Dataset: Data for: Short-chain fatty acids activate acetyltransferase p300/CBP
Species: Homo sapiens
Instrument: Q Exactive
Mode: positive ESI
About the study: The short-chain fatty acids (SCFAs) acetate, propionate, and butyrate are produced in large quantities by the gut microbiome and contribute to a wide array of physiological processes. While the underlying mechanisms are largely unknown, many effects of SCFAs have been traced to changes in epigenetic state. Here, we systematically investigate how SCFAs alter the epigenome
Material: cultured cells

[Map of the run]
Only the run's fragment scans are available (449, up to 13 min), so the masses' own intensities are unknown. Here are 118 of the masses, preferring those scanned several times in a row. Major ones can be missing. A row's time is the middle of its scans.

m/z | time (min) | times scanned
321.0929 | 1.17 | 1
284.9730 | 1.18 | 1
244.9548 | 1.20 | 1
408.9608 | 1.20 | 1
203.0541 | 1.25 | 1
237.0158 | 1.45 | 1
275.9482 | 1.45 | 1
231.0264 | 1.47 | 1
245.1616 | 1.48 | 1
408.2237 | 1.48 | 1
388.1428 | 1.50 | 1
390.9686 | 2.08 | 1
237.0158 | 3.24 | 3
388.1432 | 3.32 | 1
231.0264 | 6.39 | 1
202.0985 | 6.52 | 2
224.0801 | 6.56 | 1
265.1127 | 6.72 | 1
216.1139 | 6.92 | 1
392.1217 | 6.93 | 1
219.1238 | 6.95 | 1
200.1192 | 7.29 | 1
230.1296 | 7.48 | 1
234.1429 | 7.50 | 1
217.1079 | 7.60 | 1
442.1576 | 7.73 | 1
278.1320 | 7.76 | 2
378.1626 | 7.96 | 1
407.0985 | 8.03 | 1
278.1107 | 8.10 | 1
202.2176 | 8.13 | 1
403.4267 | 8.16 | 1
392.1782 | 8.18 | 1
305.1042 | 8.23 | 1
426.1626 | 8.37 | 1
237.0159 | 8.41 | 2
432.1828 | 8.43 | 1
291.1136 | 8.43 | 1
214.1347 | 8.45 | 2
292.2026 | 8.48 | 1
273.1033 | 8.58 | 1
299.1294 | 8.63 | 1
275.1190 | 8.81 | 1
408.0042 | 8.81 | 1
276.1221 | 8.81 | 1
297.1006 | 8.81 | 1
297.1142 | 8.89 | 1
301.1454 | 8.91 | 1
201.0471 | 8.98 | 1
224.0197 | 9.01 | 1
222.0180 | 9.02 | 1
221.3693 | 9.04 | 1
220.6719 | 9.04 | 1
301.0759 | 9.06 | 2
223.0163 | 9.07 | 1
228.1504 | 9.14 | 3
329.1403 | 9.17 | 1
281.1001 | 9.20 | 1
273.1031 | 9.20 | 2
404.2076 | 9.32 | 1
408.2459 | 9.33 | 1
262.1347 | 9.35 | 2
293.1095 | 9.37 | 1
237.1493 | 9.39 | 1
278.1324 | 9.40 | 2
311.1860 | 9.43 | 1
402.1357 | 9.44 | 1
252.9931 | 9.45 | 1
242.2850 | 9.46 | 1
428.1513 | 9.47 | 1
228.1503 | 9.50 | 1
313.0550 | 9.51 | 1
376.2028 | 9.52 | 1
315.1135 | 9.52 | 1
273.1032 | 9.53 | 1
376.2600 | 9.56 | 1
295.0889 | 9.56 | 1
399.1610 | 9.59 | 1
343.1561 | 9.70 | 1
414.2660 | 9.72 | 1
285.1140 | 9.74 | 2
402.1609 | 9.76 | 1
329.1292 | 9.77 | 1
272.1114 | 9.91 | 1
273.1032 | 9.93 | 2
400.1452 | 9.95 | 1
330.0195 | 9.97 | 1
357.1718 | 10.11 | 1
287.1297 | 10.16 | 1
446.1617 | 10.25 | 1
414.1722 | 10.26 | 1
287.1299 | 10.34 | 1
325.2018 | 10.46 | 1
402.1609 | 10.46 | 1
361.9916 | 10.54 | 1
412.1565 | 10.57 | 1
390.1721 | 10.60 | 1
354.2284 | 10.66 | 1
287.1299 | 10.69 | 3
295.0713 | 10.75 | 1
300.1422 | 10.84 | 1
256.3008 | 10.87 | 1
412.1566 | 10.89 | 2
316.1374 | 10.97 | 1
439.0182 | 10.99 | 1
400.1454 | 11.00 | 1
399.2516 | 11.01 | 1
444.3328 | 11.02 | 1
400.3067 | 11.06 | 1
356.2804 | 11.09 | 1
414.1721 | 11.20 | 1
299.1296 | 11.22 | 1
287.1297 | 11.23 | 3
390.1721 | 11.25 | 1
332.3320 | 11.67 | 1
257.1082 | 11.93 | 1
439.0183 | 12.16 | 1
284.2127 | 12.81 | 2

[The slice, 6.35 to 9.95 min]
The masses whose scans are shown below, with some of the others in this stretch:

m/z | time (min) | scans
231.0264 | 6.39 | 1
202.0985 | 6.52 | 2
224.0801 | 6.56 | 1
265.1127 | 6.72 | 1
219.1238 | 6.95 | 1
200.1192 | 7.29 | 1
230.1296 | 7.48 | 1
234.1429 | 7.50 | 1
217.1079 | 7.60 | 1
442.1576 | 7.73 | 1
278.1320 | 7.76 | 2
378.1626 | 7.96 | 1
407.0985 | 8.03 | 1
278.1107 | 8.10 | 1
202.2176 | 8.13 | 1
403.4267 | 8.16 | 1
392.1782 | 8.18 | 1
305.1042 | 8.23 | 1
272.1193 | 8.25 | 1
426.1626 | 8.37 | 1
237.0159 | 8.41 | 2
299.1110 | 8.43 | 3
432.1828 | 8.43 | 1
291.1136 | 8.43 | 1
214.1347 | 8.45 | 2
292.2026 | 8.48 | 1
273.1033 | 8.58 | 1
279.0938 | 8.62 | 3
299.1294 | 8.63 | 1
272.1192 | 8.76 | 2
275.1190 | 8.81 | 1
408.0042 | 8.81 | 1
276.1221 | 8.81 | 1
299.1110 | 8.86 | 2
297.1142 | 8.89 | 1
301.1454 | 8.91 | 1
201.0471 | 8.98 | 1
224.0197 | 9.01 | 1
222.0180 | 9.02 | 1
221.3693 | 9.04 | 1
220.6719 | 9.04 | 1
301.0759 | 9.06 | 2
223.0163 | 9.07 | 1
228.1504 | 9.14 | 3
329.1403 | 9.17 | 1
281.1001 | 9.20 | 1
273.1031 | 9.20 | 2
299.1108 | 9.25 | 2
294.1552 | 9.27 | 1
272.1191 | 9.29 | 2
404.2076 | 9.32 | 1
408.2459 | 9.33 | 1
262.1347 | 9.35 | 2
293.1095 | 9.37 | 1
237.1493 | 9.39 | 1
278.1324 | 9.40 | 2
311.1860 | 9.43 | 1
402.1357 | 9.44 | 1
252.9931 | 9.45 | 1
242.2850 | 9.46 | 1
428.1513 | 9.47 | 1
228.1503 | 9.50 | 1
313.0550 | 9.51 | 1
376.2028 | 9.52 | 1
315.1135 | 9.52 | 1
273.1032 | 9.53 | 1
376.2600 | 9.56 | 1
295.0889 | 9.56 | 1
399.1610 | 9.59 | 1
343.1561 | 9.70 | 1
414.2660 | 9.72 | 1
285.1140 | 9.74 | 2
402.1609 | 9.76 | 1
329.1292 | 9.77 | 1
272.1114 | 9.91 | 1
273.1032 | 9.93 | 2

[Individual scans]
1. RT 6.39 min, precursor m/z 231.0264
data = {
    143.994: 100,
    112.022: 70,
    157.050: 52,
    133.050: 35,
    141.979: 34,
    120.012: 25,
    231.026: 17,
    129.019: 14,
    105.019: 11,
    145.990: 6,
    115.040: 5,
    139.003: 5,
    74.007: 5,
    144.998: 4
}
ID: Ion C8H11N2O2S2+, likely [M+H]+ of C8H10N2O2S2; structure open.
Peaks: 231.026 C8H11N2O2S2+ (precursor) | 143.994 C5H6NS2+ (loss of C3H5NO2) | 141.979 C5H4NS2+ (loss of C3H7NO2) | 120.012 C3H6NO2S+ | 112.022 C5H6NS+ | 74.007 C2H4NS+
Structure candidates for C8H10N2O2S2 [M+H]+, most likely first: 2-amino-3-(pyridin-2-yldisulfanyl)propanoic acid, NC(CSSc1ccccn1)C(=O)O, p=0.52 | other, p=0.48

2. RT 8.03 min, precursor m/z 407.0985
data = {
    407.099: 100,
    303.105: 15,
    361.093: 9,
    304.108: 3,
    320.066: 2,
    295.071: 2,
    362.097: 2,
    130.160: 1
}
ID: Precursor loses CH2O2 to 361.093. Fragments with one fitting formula: 130.160 C8H20N+.

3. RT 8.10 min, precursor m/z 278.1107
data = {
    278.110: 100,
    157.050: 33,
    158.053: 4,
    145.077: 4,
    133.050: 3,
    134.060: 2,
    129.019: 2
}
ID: Fragments with one fitting formula: 133.050 C5H9O4+, 129.019 C5H5O4+.

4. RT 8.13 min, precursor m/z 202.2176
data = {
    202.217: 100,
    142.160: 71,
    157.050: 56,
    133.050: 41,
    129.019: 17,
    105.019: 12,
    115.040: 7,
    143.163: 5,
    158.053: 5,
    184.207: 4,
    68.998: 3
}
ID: Ion C12H28NO+, likely [M+H]+ of C12H27NO; structure open.

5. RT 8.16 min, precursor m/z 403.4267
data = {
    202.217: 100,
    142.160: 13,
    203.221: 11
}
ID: Elutes with scan 4, and the two masses fit one molecule, C12H27NO, as [M+H]+ there and [2M+H]+ here. The ion is then C24H55N2O2+.
Peaks: 202.217 C12H28NO+ | 142.160 C9H20N+

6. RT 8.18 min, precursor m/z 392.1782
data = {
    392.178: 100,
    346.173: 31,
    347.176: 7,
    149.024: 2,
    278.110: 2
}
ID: Ranked ion formulas (unconfirmed): C23H23FN3O2+, score 0.11. Precursor loses CH2O2 to 346.173.

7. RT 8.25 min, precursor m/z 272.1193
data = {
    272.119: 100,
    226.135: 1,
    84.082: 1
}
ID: The ion is C18H14N3+. This scan alone may not settle the call.

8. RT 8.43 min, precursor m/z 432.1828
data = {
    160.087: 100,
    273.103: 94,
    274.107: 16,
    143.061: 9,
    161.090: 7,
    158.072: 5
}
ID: Ranked ion formulas (unconfirmed): C19H26N7O3S+, score 0.16. Fragments with one fitting formula: 160.087 C9H10N3+, 143.061 C9H7N2+.

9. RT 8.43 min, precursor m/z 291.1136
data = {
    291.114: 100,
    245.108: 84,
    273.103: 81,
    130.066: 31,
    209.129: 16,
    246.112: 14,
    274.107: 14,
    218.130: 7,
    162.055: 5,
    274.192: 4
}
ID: Ion C18H15N2O2+, likely [M+H]+ of C18H14N2O2; structure open.
Peaks: 291.114 C18H15N2O2+ (precursor) | 273.103 C18H13N2O+ (loss of H2O) | 245.108 C17H13N2+ (loss of CH2O2) | 162.055 C9H8NO2+ | 130.066 C9H8N+

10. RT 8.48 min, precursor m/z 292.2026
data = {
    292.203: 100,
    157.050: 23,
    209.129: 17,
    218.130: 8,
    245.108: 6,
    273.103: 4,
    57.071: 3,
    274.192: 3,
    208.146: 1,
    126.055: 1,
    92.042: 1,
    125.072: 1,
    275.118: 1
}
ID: Ion C16H26N3O2+, likely [M+H]+ of C16H25N3O2; structure open.

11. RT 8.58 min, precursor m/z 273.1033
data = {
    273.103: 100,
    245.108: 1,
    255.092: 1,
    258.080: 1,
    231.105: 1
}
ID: Ion C18H13N2O+, likely [M+H]+ of C18H12N2O; structure open.
Peaks: 273.103 C18H13N2O+ (precursor) | 258.080 C17H10N2O+• | 255.092 C18H11N2+ (loss of H2O) | 245.108 C17H13N2+ (loss of CO) | 231.105 C17H13N+•
Structure candidates for C18H12N2O [M+H]+, most likely first: 5,7-dihydroindolo[2,3-b]carbazol-6-ol, Oc1c2[nH]c3ccccc3c2cc2c1[nH]c1ccccc12, p=0.24 | 11,12-dihydroindolo[2,3-a]carbazol-5-ol, Oc1cc2c3ccccc3[nH]c2c2[nH]c3ccccc3c12, p=0.22 | O=C1C2=C3Nc4ccccc4C3C=CN2c2ccccc21, p=0.14 | 3-(quinolin-8-ylmethylidene)-1H-indol-2-one, O=C1Nc2ccccc2C1=Cc1cccc2cccnc12, p=0.05 | other, p=0.35

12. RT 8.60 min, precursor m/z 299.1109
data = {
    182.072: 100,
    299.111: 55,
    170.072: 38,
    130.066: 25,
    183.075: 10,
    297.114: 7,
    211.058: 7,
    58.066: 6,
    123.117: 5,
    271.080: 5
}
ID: The ion is C12H20NaO7+.

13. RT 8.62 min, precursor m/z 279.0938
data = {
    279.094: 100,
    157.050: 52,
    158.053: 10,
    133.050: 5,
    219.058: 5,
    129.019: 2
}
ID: Tentative composition C18H16OP+.

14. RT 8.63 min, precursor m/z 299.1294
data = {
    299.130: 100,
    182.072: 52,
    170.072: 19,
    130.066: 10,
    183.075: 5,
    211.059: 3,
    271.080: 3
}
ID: Tentative composition C19H15N4+.
Peaks: 299.130 C19H15N4+ (precursor) | 182.072 C11H8N3+ | 170.072 C10H8N3+ | 130.066 C9H8N+

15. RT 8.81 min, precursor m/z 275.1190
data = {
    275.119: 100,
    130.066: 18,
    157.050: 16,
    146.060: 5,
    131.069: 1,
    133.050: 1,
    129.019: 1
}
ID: Fragments with one fitting formula: 130.066 C9H8N+. Often a marker: 130.066 (indole methylene); isomers are possible.

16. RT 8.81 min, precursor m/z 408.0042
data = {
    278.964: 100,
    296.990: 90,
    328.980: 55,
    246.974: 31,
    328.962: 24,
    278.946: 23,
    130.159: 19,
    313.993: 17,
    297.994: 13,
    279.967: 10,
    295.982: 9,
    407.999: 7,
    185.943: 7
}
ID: Likely inorganic or metal-containing ion.

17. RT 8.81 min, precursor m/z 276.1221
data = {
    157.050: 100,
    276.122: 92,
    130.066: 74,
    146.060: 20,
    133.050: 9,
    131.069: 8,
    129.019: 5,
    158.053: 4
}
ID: Tentative composition C13H19NNaO4+.
Peaks: 276.122 C13H19NNaO4+ (precursor) | 146.060 C9H8NO+ | 133.050 C5H9O4+ | 130.066 C9H8N+ | 129.019 C5H5O4+

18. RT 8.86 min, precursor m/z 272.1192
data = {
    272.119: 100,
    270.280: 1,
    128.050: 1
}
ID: The ion is C18H14N3+. This scan alone may not settle the call.

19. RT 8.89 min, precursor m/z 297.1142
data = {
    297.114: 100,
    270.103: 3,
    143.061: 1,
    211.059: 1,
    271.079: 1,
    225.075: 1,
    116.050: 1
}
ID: Precursor loses HCN to 270.103. Fragments with one fitting formula: 143.061 C9H7N2+, 116.050 C8H6N+.

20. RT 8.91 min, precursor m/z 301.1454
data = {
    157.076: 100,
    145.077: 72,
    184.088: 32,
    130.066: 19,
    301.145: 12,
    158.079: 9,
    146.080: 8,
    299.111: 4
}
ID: Ion C19H17N4+, likely [M+H]+ of C19H16N4; structure open.
Peaks: 301.145 C19H17N4+ (precursor) | 184.088 C11H10N3+ | 157.076 C10H9N2+ | 145.077 C9H9N2+ | 130.066 C9H8N+

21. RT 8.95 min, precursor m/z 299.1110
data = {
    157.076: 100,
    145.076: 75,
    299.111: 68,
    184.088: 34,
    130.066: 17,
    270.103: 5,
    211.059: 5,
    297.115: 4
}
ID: Tentative composition C12H20NaO7+. Some main peaks are unassigned, so the spectrum may be mixed.

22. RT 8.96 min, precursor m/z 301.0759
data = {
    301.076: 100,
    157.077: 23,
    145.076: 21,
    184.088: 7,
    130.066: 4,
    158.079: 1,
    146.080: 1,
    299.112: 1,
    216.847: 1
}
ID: Tentative composition C18H15NaOP+. This ion alone may not settle the call.

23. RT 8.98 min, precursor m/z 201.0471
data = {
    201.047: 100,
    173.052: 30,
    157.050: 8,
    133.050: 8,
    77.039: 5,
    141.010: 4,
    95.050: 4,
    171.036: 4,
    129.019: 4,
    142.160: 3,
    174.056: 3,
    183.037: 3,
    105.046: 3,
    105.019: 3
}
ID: Ion C12H10OP+, likely [M+H]+ of C12H9OP; structure open.

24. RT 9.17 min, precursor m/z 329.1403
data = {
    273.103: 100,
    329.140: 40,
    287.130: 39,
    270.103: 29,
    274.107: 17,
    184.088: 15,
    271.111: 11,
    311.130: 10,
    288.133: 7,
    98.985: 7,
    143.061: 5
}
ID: Ranked ion formulas (unconfirmed): C17H23ClN2NaO+, score 0.15; C12H21N6O3S+, score 0.10; C20H17N4O+, score 0.08. Precursor loses C2H2O to 287.130. Fragments with one fitting formula: 143.061 C9H7N2+.

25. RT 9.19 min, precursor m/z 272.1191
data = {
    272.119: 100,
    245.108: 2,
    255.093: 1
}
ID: Ion C18H14N3+, likely [M+H]+ of C18H13N3; structure open.
Peaks: 272.119 C18H14N3+ (precursor) | 255.093 C18H11N2+ (loss of NH3) | 245.108 C17H13N2+ (loss of HCN)

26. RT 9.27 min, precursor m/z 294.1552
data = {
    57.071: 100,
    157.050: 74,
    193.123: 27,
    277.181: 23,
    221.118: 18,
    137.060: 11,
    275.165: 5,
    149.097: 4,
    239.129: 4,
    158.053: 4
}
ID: [M+NH4]+ of C12H20O7; best candidate, uncertain: Triethyl citrate, CCOC(=O)CC(O)(CC(=O)OCC)C(=O)OCC.
Peaks: 149.097 C10H13O+ | 137.060 C8H9O2+ | 57.071 C4H9+
Structure candidates for C12H20O7 [M+NH4]+, most likely first: Triethyl citrate, CCOC(=O)CC(O)(CC(=O)OCC)C(=O)OCC, p=0.64 | other, p=0.36

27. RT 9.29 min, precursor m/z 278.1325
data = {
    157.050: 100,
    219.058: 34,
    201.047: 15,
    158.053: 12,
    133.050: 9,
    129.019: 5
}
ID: Likely Triethyl citrate, CCOC(=O)CC(O)(CC(=O)OCC)C(=O)OCC (C12H20O7, [M+H]+). Class: Carboxylic acids and derivatives. What was isolated is the M+1 isotope of that ion.

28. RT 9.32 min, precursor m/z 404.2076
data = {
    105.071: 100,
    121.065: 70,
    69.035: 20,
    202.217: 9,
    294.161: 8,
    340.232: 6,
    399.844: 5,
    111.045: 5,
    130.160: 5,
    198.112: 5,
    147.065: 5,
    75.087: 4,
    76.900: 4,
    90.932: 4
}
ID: Ion C22H30NO6+, likely [M+NH4]+ of C22H26O6; structure open.
Peaks: 147.065 C6H11O4+ | 121.065 C8H9O+ | 111.045 C6H7O2+ | 105.071 C8H9+ | 69.035 C4H5O+
Structure candidates for C22H26O6 [M+NH4]+, most likely first: Cc1ccc(C2OC3COC(c4ccc(C)cc4)OC3C(C(O)CO)O2)cc1, p=0.47 | Cc1ccc(C2OCC(C(O)C(O)C3COC(c4ccc(C)cc4)O3)O2)cc1, p=0.09 | Cc1ccccc1C1OC2COC(c3ccccc3C)OC2C(C(O)CO)O1, p=0.04 | Cc1ccc(C2OCC(C3OC(c4ccc(C)cc4)OC3C(O)CO)O2)cc1, p=0.03 | other, p=0.37

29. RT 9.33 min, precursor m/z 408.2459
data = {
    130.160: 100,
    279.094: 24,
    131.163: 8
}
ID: Ranked ion formulas (unconfirmed): C25H31FN3O+, score 0.33. Fragments with one fitting formula: 130.160 C8H20N+.

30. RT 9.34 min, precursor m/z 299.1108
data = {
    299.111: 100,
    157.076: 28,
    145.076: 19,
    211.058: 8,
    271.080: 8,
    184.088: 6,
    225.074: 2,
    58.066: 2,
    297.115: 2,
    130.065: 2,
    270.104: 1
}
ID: Tentative composition C12H20NaO7+.

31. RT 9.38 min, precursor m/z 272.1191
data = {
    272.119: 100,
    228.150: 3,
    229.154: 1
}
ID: The ion is C18H14N3+. This scan alone may not settle the call.

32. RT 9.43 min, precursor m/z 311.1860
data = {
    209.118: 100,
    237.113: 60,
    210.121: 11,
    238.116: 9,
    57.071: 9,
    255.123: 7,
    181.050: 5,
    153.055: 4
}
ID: Ion C17H27O5+, likely [M+H]+ of C17H26O5; structure open.
Peaks: 255.123 C13H19O5+ (loss of C4H8) | 237.113 C13H17O4+ (loss of C4H10O) | 209.118 C12H17O3+ | 181.050 C9H9O4+ | 153.055 C8H9O3+ | 57.071 C4H9+

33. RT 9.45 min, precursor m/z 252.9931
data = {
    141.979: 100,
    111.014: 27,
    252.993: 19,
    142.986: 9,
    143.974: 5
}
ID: [M+H]+ of C10H8N2S3; best candidate, uncertain: 2-(pyridin-2-yltrisulfanyl)pyridine, c1ccc(SSSc2ccccn2)nc1. Class: Pyridines and derivatives.
Peaks: 252.993 C10H9N2S3+ (precursor) | 141.979 C5H4NS2+ | 111.014 C5H5NS+•
Structure candidates for C10H8N2S3 [M+H]+, most likely first: 2-(pyridin-2-yltrisulfanyl)pyridine, c1ccc(SSSc2ccccn2)nc1, p=0.52 | 3-(pyridin-3-yltrisulfanyl)pyridine, c1cncc(SSSc2cccnc2)c1, p=0.04 | 4-(pyridin-4-yltrisulfanyl)pyridine, c1cc(SSSc2ccncc2)ccn1, p=0.03 | other, p=0.41

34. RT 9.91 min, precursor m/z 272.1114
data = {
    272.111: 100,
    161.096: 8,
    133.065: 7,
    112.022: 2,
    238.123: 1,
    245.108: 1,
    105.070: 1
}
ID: Ion C16H18NOS+, likely [M+H]+ of C16H17NOS; structure open.
Peaks: 272.111 C16H18NOS+ (precursor) | 238.123 C16H16NO+ (loss of H2S) | 161.096 C11H13O+ | 133.065 C9H9O+ | 112.022 C5H6NS+ | 105.070 C8H9+
Structure candidates for C16H17NOS [M+H]+, most likely first: 1-(4-ethylphenyl)-2-pyridin-2-ylsulfanylpropan-1-one, CCc1ccc(C(=O)C(C)Sc2ccccn2)cc1, p=0.23 | other, p=0.77

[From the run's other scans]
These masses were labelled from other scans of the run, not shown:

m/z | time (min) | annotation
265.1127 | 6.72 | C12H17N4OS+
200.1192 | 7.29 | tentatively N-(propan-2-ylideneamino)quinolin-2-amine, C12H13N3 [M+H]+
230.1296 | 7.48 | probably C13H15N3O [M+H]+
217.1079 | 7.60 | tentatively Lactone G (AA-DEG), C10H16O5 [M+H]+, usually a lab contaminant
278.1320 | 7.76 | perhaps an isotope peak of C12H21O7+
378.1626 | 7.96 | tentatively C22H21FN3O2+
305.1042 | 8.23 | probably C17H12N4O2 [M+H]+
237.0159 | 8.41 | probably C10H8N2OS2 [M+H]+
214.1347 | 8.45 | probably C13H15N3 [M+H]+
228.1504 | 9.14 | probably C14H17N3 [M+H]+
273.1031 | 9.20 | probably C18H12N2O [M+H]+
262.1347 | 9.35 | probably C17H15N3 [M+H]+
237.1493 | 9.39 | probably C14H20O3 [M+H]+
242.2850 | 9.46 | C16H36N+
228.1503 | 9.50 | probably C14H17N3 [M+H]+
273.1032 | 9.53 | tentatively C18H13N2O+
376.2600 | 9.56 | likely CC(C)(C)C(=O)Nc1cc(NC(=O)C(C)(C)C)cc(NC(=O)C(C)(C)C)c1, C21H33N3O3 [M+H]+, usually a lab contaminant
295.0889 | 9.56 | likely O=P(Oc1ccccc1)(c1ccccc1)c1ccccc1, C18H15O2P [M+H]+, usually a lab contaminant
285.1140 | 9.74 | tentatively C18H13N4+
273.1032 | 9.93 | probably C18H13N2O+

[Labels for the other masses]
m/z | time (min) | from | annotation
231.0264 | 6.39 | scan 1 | probably C8H10N2O2S2 [M+H]+
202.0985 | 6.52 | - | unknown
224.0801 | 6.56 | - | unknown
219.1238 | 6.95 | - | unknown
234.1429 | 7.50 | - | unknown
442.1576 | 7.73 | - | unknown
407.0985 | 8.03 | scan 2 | unknown
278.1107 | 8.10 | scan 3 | unknown
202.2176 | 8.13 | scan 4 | probably C12H27NO [M+H]+
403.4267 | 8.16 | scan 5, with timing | probably [2M+H]+ of the molecule that gives 202.2176 (C12H27NO)
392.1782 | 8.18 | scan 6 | unknown
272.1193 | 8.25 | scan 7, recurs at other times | probably C18H14N3+ (perhaps background, or a peak's tail)
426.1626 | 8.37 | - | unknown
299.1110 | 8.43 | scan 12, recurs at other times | probably C12H20NaO7+ (perhaps background, or a peak's tail)
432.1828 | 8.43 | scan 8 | unknown
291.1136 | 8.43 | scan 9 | probably C18H14N2O2 [M+H]+
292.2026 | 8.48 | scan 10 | probably C16H25N3O2 [M+H]+
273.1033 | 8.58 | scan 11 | probably C18H12N2O [M+H]+
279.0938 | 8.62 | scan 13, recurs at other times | tentatively C18H16OP+ (perhaps background, or a peak's tail)
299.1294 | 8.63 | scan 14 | tentatively C19H15N4+
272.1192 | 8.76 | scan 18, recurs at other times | probably C18H14N3+ (perhaps background, or a peak's tail)
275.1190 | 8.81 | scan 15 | unknown
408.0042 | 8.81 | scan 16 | probably an inorganic or metal-containing ion
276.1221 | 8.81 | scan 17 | tentatively C13H19NNaO4+
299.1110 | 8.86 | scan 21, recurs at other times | tentatively C12H20NaO7+ (the spectrum may be mixed) (perhaps background, or a peak's tail)
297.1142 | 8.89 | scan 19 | unknown
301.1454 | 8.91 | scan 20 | probably C19H16N4 [M+H]+
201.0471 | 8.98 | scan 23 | probably C12H9OP [M+H]+
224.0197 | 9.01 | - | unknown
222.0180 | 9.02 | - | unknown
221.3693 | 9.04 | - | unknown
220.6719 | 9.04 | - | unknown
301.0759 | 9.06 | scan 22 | tentatively C18H15NaOP+
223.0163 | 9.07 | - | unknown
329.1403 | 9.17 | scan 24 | unknown
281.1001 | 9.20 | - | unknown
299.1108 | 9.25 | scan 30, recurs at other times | tentatively C12H20NaO7+ (perhaps background, or a peak's tail)
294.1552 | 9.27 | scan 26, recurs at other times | tentatively Triethyl citrate, C12H20O7 [M+NH4]+, usually a lab contaminant (perhaps background, or a peak's tail)
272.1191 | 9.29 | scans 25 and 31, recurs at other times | probably C18H13N3 [M+H]+ (perhaps background, or a peak's tail)
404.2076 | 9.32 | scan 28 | probably C22H26O6 [M+NH4]+
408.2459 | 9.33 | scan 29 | unknown
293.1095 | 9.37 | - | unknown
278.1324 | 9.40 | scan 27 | perhaps an isotope peak of C12H21O7+
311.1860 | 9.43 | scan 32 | probably C17H26O5 [M+H]+
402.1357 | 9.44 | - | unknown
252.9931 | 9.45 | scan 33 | tentatively 2-(pyridin-2-yltrisulfanyl)pyridine, C10H8N2S3 [M+H]+
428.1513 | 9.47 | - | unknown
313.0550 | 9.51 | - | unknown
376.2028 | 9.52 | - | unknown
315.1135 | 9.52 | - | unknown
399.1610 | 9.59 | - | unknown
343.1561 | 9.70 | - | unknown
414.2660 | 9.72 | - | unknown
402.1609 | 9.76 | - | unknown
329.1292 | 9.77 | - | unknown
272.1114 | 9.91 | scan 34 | probably C16H17NOS [M+H]+

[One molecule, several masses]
- At 8.13 min, 2 masses probably come from one molecule, C12H27NO: 202.2176 [M+H]+ and 403.4267 [2M+H]+.